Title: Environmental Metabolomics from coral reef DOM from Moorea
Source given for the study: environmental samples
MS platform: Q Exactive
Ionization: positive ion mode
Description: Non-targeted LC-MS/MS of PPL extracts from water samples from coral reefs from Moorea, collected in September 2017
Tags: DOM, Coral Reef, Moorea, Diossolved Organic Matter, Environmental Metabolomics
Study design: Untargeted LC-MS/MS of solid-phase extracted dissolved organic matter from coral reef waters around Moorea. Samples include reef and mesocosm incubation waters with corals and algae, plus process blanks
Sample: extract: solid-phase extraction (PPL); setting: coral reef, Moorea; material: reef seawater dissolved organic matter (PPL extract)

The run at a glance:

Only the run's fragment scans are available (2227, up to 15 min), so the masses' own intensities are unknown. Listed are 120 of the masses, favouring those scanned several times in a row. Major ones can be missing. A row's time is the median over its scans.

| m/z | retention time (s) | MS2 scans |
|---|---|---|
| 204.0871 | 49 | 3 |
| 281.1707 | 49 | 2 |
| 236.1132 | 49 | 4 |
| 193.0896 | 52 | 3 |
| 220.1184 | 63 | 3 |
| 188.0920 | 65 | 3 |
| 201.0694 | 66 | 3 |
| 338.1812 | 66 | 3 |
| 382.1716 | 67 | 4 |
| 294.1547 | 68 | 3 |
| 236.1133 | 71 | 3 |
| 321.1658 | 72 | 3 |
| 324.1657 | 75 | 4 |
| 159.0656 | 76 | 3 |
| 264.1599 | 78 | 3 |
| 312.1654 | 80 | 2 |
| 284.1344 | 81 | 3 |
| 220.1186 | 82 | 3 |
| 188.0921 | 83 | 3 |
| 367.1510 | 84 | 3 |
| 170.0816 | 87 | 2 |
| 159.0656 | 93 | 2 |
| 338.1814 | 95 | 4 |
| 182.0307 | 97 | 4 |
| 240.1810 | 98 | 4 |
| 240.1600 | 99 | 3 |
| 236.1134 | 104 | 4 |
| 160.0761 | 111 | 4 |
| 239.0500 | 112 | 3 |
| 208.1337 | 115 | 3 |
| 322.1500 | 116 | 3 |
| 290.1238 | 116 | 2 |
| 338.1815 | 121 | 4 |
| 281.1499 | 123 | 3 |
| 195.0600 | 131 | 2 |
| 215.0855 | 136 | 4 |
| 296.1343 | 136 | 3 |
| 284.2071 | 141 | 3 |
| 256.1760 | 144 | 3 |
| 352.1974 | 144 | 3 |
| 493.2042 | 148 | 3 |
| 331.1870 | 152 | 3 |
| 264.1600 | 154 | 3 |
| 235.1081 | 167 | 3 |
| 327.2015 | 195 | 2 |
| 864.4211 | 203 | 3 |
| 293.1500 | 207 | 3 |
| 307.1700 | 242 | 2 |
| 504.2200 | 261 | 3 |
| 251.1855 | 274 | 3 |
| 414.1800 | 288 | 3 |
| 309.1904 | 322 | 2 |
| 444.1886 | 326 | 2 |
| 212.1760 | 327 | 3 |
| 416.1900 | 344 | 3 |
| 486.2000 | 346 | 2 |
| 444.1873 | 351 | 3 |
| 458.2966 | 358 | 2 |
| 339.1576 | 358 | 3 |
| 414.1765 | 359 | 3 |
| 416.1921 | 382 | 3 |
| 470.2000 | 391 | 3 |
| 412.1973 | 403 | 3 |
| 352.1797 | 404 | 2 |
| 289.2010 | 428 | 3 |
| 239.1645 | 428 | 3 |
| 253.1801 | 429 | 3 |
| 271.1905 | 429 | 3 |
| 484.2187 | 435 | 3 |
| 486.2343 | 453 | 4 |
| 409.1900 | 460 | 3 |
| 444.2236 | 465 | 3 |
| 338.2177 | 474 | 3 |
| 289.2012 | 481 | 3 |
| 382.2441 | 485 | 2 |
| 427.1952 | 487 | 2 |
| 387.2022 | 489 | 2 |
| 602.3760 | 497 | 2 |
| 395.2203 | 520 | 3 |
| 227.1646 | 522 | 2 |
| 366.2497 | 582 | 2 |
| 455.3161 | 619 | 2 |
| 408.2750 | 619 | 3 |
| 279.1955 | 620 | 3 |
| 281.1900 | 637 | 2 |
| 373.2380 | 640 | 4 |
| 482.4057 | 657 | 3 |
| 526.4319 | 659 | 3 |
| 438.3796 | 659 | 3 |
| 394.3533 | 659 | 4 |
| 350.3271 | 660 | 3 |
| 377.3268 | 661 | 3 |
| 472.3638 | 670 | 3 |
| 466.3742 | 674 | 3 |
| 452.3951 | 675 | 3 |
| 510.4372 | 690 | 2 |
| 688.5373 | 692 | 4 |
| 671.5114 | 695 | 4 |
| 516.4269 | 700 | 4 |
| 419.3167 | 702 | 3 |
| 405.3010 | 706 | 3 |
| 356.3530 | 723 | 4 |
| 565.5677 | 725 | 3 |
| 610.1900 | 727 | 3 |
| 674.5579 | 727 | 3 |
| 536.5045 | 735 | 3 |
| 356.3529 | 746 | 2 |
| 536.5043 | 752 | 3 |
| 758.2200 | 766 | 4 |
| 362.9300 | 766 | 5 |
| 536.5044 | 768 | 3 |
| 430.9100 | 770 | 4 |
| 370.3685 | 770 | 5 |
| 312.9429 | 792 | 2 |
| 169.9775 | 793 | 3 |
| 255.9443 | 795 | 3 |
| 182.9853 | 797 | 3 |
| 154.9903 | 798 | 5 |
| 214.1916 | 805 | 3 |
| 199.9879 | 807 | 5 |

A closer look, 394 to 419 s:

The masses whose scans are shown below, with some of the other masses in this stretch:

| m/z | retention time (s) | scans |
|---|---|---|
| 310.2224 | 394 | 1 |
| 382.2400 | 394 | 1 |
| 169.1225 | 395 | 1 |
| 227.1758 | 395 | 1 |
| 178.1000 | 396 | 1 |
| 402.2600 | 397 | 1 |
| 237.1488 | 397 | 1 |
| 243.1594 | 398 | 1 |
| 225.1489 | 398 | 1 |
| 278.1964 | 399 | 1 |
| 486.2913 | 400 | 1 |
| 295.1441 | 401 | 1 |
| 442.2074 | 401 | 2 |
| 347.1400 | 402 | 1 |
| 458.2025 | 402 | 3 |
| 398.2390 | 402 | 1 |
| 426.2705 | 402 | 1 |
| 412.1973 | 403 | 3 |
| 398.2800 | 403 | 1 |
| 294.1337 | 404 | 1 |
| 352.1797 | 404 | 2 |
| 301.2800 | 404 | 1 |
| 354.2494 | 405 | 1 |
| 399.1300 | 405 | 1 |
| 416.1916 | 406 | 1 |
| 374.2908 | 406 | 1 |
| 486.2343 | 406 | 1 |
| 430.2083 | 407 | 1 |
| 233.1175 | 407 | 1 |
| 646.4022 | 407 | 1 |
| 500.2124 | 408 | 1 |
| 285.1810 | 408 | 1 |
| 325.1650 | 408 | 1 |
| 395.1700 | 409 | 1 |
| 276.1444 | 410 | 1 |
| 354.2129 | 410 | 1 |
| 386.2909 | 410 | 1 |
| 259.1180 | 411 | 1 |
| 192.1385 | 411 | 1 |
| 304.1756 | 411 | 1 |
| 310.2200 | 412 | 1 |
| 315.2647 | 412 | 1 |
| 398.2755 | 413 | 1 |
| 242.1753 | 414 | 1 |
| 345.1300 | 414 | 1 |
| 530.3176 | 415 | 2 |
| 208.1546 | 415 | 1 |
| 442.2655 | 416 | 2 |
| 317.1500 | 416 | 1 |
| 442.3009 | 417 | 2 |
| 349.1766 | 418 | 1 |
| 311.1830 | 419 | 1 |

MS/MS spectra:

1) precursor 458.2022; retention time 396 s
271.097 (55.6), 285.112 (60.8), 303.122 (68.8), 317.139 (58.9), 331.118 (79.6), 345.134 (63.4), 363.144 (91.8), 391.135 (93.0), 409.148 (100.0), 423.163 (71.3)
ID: C21H32NO10+; most likely C21H28O10 as [M+NH4]+. No structure assigned.
Fragment ions:
- 317.139: C18H21O5+
- 331.118: C18H19O6+
- 345.134: C19H21O6+
- 363.144: C19H23O7+

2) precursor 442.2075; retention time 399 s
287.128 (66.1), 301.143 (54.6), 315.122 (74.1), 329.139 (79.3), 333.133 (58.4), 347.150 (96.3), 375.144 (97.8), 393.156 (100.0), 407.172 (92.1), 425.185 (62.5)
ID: C21H32NO9+; most likely C21H28O9 as [M+NH4]+. No structure assigned.
Fragment ions:
- 301.143: C18H21O4+
- 315.122: C18H19O5+
- 329.139: C19H21O5+
- 333.133: C18H21O6+
- 347.150: C19H23O6+
- 375.144: C20H23O7+

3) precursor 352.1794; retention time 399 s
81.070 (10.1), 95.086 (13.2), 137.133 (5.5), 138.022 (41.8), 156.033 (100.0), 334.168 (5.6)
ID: Tentative formulas, best first: C15H30NO6S+ 0.84. If right, neutral C15H29NO6S, [M+H]+. Under C15H30NO6S+: fragments: 334.168 C15H28NO5S+, 156.033 C3H10NO4S+, 138.022 C3H8NO3S+, 137.133 C10H17+, 95.086 C7H11+, 81.070 C6H9+. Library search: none.

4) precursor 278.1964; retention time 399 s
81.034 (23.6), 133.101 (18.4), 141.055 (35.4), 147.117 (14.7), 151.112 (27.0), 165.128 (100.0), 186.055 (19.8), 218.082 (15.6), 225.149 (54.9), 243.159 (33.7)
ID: C13H28NO5+; most likely C13H24O5 as [M+NH4]+. No structure assigned.
Fragment ions:
- 81.034: C5H5O+
- 133.101: C10H13+
- 141.055: C7H9O3+
- 147.117: C11H15+
- 151.112: C10H15O+
- 165.128: C11H17O+
- 225.149: C13H21O3+
- 243.159: C13H23O4+

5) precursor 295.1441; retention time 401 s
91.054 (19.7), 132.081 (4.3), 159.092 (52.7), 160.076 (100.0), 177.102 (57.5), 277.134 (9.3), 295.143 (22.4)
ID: C18H19N2O2+; most likely C18H18N2O2 as [M+H]+. No structure assigned.
Ranked candidates for C18H18N2O2 [M+H]+:
- O=C(Cc1ccccc1)NCCc1c[nH]c2ccc(O)cc12 (in silico): 0.06
- N-[2-(2-oxo-1,3-dihydroindol-3-yl)ethyl]-2-phenylacetamide, O=C(Cc1ccccc1)NCCC1C(=O)Nc2ccccc21: 0.04
- none of these: 0.90
Fragment ions:
- 91.054: C7H7+
- 132.081: C9H10N+
- 159.092: C10H11N2+
- 160.076: C10H10NO+
- 177.102: C10H13N2O+
- 277.134: C18H17N2O+
- 295.143: C18H19N2O2+ precursor

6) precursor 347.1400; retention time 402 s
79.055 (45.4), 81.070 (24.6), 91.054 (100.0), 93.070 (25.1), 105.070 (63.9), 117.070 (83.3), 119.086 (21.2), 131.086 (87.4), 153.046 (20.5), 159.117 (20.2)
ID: By mass alone: 159.117 C12H15+, 131.086 C10H11+, 119.086 C9H11+, 117.070 C9H9+, 105.070 C8H9+, 93.070 C7H9+, 91.054 C7H7+, 81.070 C6H9+, 79.055 C6H7+. Often a marker: 91.054 (benzyl or tropylium); isomers are possible. Tentative formulas, best first: C21H19N2O3+ 0.30; C18H20FN2O4+ 0.27. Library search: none.

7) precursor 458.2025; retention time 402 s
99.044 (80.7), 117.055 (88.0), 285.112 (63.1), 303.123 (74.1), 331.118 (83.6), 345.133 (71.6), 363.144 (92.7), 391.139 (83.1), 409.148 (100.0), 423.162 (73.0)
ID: C21H32NO10+; most likely C21H28O10 as [M+NH4]+. No structure assigned.
Fragment ions:
- 99.044: C5H7O2+
- 117.055: C5H9O3+
- 331.118: C18H19O6+
- 345.133: C19H21O6+
- 363.144: C19H23O7+
- 391.139: C20H23O8+

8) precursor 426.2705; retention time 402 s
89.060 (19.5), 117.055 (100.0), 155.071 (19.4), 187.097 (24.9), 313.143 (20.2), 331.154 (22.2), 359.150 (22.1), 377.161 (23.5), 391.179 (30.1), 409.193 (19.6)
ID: Tentative composition C19H40NO9+. This ion alone may not settle the call. Some main peaks are unassigned, so the spectrum may be mixed.

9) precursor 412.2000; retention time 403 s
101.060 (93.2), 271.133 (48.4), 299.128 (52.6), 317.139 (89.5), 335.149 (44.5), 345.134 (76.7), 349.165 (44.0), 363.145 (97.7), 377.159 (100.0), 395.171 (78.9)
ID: By mass alone: 101.060 C5H9O2+. No confident formula. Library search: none.

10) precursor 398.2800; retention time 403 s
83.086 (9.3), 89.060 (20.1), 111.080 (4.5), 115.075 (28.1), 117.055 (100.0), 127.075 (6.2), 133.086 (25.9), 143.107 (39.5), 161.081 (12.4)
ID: By mass alone: 161.081 C7H13O4+, 143.107 C8H15O2+, 133.086 C6H13O3+, 127.075 C7H11O2+, 117.055 C5H9O3+, 115.075 C6H11O2+, 89.060 C4H9O2+, 83.086 C6H11+. Often a marker: 133.086 (polyethylene glycol unit), 89.060 (polyethylene glycol unit); isomers are possible. No confident formula. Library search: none.

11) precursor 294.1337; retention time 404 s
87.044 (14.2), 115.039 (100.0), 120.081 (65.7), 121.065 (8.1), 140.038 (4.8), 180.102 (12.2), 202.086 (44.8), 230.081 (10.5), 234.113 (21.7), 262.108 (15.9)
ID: [M+H]+ of C15H19NO5, probably COC(=O)CCC(=O)NC(Cc1ccccc1)C(=O)OC. Likely class: Carboxylic acids and derivatives.
Ranked candidates for C15H19NO5 [M+H]+:
- COC(=O)CCC(=O)NC(Cc1ccccc1)C(=O)OC: 0.74
- none of these: 0.26
Fragment ions:
- 87.044: C4H7O2+
- 115.039: C5H7O3+
- 120.081: C8H10N+ phenylalanine immonium
- 121.065: C8H9O+
- 180.102: C10H14NO2+
- 202.086: C12H12NO2+
- 230.081: C13H12NO3+
- 234.113: C13H16NO3+
- 262.108: C14H16NO4+

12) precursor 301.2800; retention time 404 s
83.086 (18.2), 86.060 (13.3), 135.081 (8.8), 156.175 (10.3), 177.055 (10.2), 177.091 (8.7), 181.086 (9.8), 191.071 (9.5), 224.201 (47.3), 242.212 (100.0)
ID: By mass alone: 86.060 C4H8NO+, 83.086 C6H11+. No confident formula. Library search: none.

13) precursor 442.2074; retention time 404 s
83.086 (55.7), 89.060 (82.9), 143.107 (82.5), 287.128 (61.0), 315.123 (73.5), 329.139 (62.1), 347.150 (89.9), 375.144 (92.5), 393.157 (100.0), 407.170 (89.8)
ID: C21H32NO9+; most likely C21H28O9 as [M+NH4]+. No structure assigned.
Fragment ions:
- 83.086: C6H11+
- 89.060: C4H9O2+
- 143.107: C8H15O2+
- 315.123: C18H19O5+
- 329.139: C19H21O5+
- 347.150: C19H23O6+
- 375.144: C20H23O7+
- 407.170: C21H27O8+

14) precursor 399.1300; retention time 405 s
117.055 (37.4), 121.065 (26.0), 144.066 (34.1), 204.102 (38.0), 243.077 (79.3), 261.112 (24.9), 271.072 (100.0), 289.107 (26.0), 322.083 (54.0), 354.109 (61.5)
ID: Precursor loses CH3NO to 354.109. Tentative formulas, best first: C19H19N4O6+ 0.50. If right, neutral C19H18N4O6, [M+H]+. Under C19H19N4O6+: assigned ions: 354.109 C18H16N3O5+, 322.083 C17H12N3O4+, 289.107 C16H17O5+, 271.072 C14H11N2O4+, 261.112 C15H17O4+, 243.077 C13H11N2O3+, 204.102 C12H14NO2+, 144.066 C6H10NO3+, 121.065 C8H9O+, 117.055 C5H9O3+. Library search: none.

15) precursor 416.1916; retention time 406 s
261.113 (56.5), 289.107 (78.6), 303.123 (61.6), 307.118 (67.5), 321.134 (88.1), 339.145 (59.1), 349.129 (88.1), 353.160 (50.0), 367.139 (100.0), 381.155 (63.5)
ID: C19H30NO9+; most likely C19H26O9 as [M+NH4]+. No structure assigned.
Fragment ions:
- 289.107: C16H17O5+
- 303.123: C17H19O5+
- 307.118: C16H19O6+
- 321.134: C17H21O6+
- 339.145: C17H23O7+
- 349.129: C18H21O7+
- 353.160: C18H25O7+
- 367.139: C18H23O8+
- 381.155: C19H25O8+

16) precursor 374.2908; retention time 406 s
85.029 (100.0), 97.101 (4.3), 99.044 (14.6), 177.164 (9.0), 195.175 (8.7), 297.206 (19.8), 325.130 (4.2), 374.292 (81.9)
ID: Level 3: CAR 13:0;O | C20H39NO5 | [M+H]+.
Fragment ions:
- 85.029: C4H5O2+
- 97.101: C7H13+
- 99.044: C5H7O2+
- 177.164: C13H21+
- 195.175: C13H23O+
- 297.206: C17H29O4+
- 374.292: C20H40NO5+ precursor

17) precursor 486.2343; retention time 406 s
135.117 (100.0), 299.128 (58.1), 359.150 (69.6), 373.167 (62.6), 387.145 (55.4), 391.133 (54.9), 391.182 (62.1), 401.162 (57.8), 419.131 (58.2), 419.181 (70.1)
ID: C23H36NO10+; most likely C23H32O10 as [M+NH4]+. No structure assigned. Some main peaks are unassigned, so the spectrum may be mixed.

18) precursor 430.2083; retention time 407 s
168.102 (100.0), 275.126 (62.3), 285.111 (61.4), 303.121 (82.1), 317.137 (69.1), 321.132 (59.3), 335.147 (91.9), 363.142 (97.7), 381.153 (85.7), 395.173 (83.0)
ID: Ion formula C20H32NO9+; adduct and structure open. This scan alone may not settle the call.

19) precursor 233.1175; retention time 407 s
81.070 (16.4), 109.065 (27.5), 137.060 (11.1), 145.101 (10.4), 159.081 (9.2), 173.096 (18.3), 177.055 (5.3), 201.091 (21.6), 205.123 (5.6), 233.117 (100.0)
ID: Ion formula C14H17O3+; adduct and structure open.
Fragment ions:
- 81.070: C6H9+
- 109.065: C7H9O+
- 137.060: C8H9O2+
- 145.101: C11H13+
- 159.081: C11H11O+
- 173.096: C12H13O+
- 177.055: C10H9O3+
- 201.091: C13H13O2+
- 205.123: C13H17O2+
- 233.117: C14H17O3+ precursor

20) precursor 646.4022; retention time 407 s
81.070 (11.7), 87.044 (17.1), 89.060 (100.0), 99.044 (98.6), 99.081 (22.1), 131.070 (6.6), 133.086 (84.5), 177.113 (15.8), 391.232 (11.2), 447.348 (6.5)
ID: C29H60NO14+; most likely C29H56O14 as [M+NH4]+. No structure assigned.
Ranked candidates for C29H56O14 [M+NH4]+:
- C#CCOCCOCCOCCOCCOCCOCCOCCOCCOCCOCCOCCOCCOCCO: 0.21
- none of these: 0.79
Fragment ions:
- 81.070: C6H9+
- 87.044: C4H7O2+
- 89.060: C4H9O2+
- 99.044: C5H7O2+
- 99.081: C6H11O+
- 131.070: C6H11O3+
- 133.086: C6H13O3+
- 177.113: C8H17O4+
- 447.348: C28H47O4+

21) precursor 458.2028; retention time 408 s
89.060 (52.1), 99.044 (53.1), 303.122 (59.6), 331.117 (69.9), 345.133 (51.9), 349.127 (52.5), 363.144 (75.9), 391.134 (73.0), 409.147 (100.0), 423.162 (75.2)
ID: C21H32NO10+; most likely C21H28O10 as [M+NH4]+. No structure assigned.
Fragment ions:
- 89.060: C4H9O2+
- 99.044: C5H7O2+
- 331.117: C18H19O6+
- 345.133: C19H21O6+
- 363.144: C19H23O7+

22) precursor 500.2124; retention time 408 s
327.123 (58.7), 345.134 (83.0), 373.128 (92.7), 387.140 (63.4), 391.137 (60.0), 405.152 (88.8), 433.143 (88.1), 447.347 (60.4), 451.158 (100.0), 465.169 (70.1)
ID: Ion formula C23H34NO11+; adduct and structure open.

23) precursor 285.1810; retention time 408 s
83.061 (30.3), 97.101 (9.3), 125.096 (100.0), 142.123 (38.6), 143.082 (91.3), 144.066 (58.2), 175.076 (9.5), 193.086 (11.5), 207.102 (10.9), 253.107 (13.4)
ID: C14H25N2O4+; most likely C14H24N2O4 as [M+H]+. No structure assigned.
Ranked candidates for C14H24N2O4 [M+H]+:
- CCCCCC=CC(=O)NC(CCC(N)=O)C(=O)OC (in silico): 0.10
- none of these: 0.90
Fragment ions:
- 83.061: C4H7N2+
- 97.101: C7H13+
- 125.096: C8H13O+
- 142.123: C8H16NO+
- 143.082: C6H11N2O2+
- 144.066: C6H10NO3+
- 175.076: C11H11O2+
- 193.086: C11H13O3+
- 207.102: C12H15O3+

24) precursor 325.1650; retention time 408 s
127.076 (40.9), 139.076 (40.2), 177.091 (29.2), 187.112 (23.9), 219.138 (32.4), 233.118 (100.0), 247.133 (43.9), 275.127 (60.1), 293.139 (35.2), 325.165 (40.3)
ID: C17H25O6+; most likely C17H24O6 as [M+H]+. No structure assigned.
Fragment ions:
- 127.076: C7H11O2+
- 139.076: C8H11O2+
- 177.091: C11H13O2+
- 187.112: C13H15O+
- 219.138: C14H19O2+
- 233.118: C14H17O3+
- 247.133: C15H19O3+
- 275.127: C16H19O4+
- 293.139: C16H21O5+
- 325.165: C17H25O6+ precursor

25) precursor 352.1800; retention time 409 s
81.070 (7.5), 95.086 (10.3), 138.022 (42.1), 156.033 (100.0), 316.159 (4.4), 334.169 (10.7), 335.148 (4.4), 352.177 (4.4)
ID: Precursor loses H2O to 334.169. Tentative formulas, best first: C15H30NO6S+ 0.56. If right, neutral C15H29NO6S, [M+H]+. Under C15H30NO6S+: assigned product ions: 334.169 C15H28NO5S+, 316.159 C15H26NO4S+, 156.033 C3H10NO4S+, 138.022 C3H8NO3S+, 95.086 C7H11+, 81.070 C6H9+. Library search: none.

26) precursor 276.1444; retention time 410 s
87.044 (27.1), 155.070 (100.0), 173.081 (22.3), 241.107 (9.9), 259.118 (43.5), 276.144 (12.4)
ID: Ion formula C12H22NO6+; adduct and structure open.
Fragment ions:
- 87.044: C4H7O2+
- 155.070: C8H11O3+
- 173.081: C8H13O4+
- 241.107: C12H17O5+
- 259.118: C12H19O6+
- 276.144: C12H22NO6+ precursor

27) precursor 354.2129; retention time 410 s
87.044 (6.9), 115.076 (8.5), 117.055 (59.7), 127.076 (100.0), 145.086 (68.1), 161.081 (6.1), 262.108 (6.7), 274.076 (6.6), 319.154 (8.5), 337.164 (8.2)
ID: C15H32NO8+; most likely C15H28O8 as [M+NH4]+. No structure assigned.
Fragment ions:
- 87.044: C4H7O2+
- 115.076: C6H11O2+
- 117.055: C5H9O3+
- 127.076: C7H11O2+
- 145.086: C7H13O3+
- 161.081: C7H13O4+

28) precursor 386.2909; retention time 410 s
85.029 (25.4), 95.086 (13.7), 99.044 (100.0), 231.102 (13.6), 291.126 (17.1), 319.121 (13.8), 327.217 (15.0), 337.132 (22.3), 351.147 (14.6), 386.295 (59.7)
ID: Precursor loses C3H9N to 327.217. By mass alone: 99.044 C5H7O2+, 95.086 C7H11+, 85.029 C4H5O2+. Tentative formulas, best first: C21H40NO5+ 0.17. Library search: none.

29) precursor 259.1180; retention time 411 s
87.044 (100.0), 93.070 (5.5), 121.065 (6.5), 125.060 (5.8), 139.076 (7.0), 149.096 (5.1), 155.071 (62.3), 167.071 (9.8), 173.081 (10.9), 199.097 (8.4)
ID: Tentative composition C12H19O6+.
Fragment ions:
- 87.044: C4H7O2+
- 93.070: C7H9+
- 121.065: C8H9O+
- 125.060: C7H9O2+
- 139.076: C8H11O2+
- 149.096: C10H13O+
- 155.071: C8H11O3+
- 167.071: C9H11O3+
- 173.081: C8H13O4+
- 199.097: C10H15O4+

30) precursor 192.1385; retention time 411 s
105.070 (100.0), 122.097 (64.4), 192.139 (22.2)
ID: C12H18NO+; most likely C12H17NO as [M+H]+. No structure assigned.
Ranked candidates for C12H17NO [M+H]+:
- N-Phenethylisobutyramide, CC(C)C(=O)NCCc1ccccc1: 0.17
- C4 0 N-Acyl 2-phenylethylamine, CCCC(=O)NCCc1ccccc1: 0.07
- none of these: 0.76
Fragment ions:
- 105.070: C8H9+
- 122.097: C8H12N+
- 192.139: C12H18NO+ precursor

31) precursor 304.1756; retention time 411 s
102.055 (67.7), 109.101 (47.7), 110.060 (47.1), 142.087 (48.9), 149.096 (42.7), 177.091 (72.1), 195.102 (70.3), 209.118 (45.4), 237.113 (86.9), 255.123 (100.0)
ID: Ion formula C14H26NO6+; adduct and structure open.
Fragment ions:
- 109.101: C8H13+
- 149.096: C10H13O+
- 177.091: C11H13O2+
- 195.102: C11H15O3+
- 209.118: C12H17O3+
- 237.113: C13H17O4+
- 255.123: C13H19O5+

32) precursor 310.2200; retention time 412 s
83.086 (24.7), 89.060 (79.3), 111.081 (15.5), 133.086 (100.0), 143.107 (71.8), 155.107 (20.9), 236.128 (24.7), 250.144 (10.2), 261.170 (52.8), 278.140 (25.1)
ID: By mass alone: 111.081 C7H11O+, 89.060 C4H9O2+, 83.086 C6H11+. Often a marker: 89.060 (polyethylene glycol unit); isomers are possible. No confident formula. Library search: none.

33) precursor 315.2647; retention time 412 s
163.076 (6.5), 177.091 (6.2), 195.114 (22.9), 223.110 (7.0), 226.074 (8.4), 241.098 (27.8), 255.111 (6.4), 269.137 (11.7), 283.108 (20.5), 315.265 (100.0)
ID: No confident formula. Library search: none.

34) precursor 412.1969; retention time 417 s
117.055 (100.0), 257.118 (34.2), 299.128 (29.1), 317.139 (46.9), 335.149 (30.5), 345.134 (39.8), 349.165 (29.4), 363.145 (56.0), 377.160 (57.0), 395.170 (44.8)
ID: C20H30NO8+; most likely C20H26O8 as [M+NH4]+. No structure assigned.
Fragment ions:
- 117.055: C5H9O3+
- 299.128: C18H19O4+
- 317.139: C18H21O5+
- 335.149: C18H23O6+
- 345.134: C19H21O6+
- 349.165: C19H25O6+
- 363.145: C19H23O7+
- 377.160: C20H25O7+
- 395.170: C20H27O8+

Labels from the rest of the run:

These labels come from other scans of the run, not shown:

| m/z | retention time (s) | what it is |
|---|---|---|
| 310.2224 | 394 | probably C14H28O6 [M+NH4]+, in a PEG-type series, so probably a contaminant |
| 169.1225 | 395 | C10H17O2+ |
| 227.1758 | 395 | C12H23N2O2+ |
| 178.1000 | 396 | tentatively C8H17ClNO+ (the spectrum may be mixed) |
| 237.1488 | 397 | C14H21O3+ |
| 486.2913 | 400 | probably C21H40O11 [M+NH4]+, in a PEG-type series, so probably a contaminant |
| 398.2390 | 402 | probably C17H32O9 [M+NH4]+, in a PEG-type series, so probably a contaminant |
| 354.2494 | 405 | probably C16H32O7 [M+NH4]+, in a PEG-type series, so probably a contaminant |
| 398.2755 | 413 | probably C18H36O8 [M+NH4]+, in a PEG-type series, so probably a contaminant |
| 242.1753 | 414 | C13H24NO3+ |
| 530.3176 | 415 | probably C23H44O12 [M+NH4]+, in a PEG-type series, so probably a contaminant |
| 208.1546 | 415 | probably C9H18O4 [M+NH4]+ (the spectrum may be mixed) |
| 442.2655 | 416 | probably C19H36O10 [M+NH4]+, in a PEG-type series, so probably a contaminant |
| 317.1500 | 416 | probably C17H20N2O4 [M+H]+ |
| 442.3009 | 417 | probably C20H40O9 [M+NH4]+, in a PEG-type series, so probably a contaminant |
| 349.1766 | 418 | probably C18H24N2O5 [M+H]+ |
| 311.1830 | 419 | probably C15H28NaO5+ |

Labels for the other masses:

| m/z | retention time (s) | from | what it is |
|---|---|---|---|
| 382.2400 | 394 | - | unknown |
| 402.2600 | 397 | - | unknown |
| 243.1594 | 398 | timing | probably [M+H-H2O]+ of the molecule that gives 278.1964 (C13H24O5) |
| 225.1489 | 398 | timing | probably [M+H-2H2O]+ of the molecule that gives 278.1964 (C13H24O5) |
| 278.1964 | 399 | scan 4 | probably C13H24O5 [M+NH4]+ |
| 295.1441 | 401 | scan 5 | probably C18H18N2O2 [M+H]+ |
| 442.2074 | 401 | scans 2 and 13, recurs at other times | probably C21H28O9 [M+NH4]+ (perhaps background, or a peak's tail) |
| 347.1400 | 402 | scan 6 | unknown |
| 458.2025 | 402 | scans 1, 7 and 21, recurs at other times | probably C21H28O10 [M+NH4]+ (perhaps background, or a peak's tail) |
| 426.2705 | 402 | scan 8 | tentatively C19H40NO9+ (the spectrum may be mixed) |
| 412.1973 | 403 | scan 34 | probably C20H26O8 [M+NH4]+ |
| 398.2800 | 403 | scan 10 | unknown |
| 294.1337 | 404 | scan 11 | likely COC(=O)CCC(=O)NC(Cc1ccccc1)C(=O)OC, C15H19NO5 [M+H]+ |
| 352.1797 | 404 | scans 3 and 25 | unknown |
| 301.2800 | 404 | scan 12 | unknown |
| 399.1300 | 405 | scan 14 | unknown |
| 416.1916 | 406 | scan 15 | probably C19H26O9 [M+NH4]+ |
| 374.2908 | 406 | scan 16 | CAR 13:0;O, C20H39NO5 [M+H]+ |
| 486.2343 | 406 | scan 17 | probably C23H32O10 [M+NH4]+ (the spectrum may be mixed) |
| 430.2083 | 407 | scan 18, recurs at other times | probably C20H32NO9+ (perhaps background, or a peak's tail) |
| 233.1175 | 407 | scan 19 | C14H17O3+ |
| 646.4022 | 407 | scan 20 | probably C29H56O14 [M+NH4]+ |
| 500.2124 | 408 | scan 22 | probably C23H34NO11+ |
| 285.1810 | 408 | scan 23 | probably C14H24N2O4 [M+H]+ |
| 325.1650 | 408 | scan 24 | probably C17H24O6 [M+H]+ |
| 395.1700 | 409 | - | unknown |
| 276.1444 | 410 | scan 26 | C12H22NO6+ |
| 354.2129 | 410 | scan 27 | probably C15H28O8 [M+NH4]+, in a PEG-type series, so probably a contaminant |
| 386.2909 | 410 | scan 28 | unknown |
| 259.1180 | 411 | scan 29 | tentatively C12H19O6+ |
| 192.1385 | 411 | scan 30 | probably C12H17NO [M+H]+ |
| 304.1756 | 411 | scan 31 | C14H26NO6+ |
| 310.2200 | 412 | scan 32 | unknown |
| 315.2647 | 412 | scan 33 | unknown |
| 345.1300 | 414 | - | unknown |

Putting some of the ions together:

- At 399 s, 3 masses probably come from one molecule, C13H24O5: 278.1964 [M+NH4]+, 243.1594 [M+H-H2O]+ and 225.1489 [M+H-2H2O]+.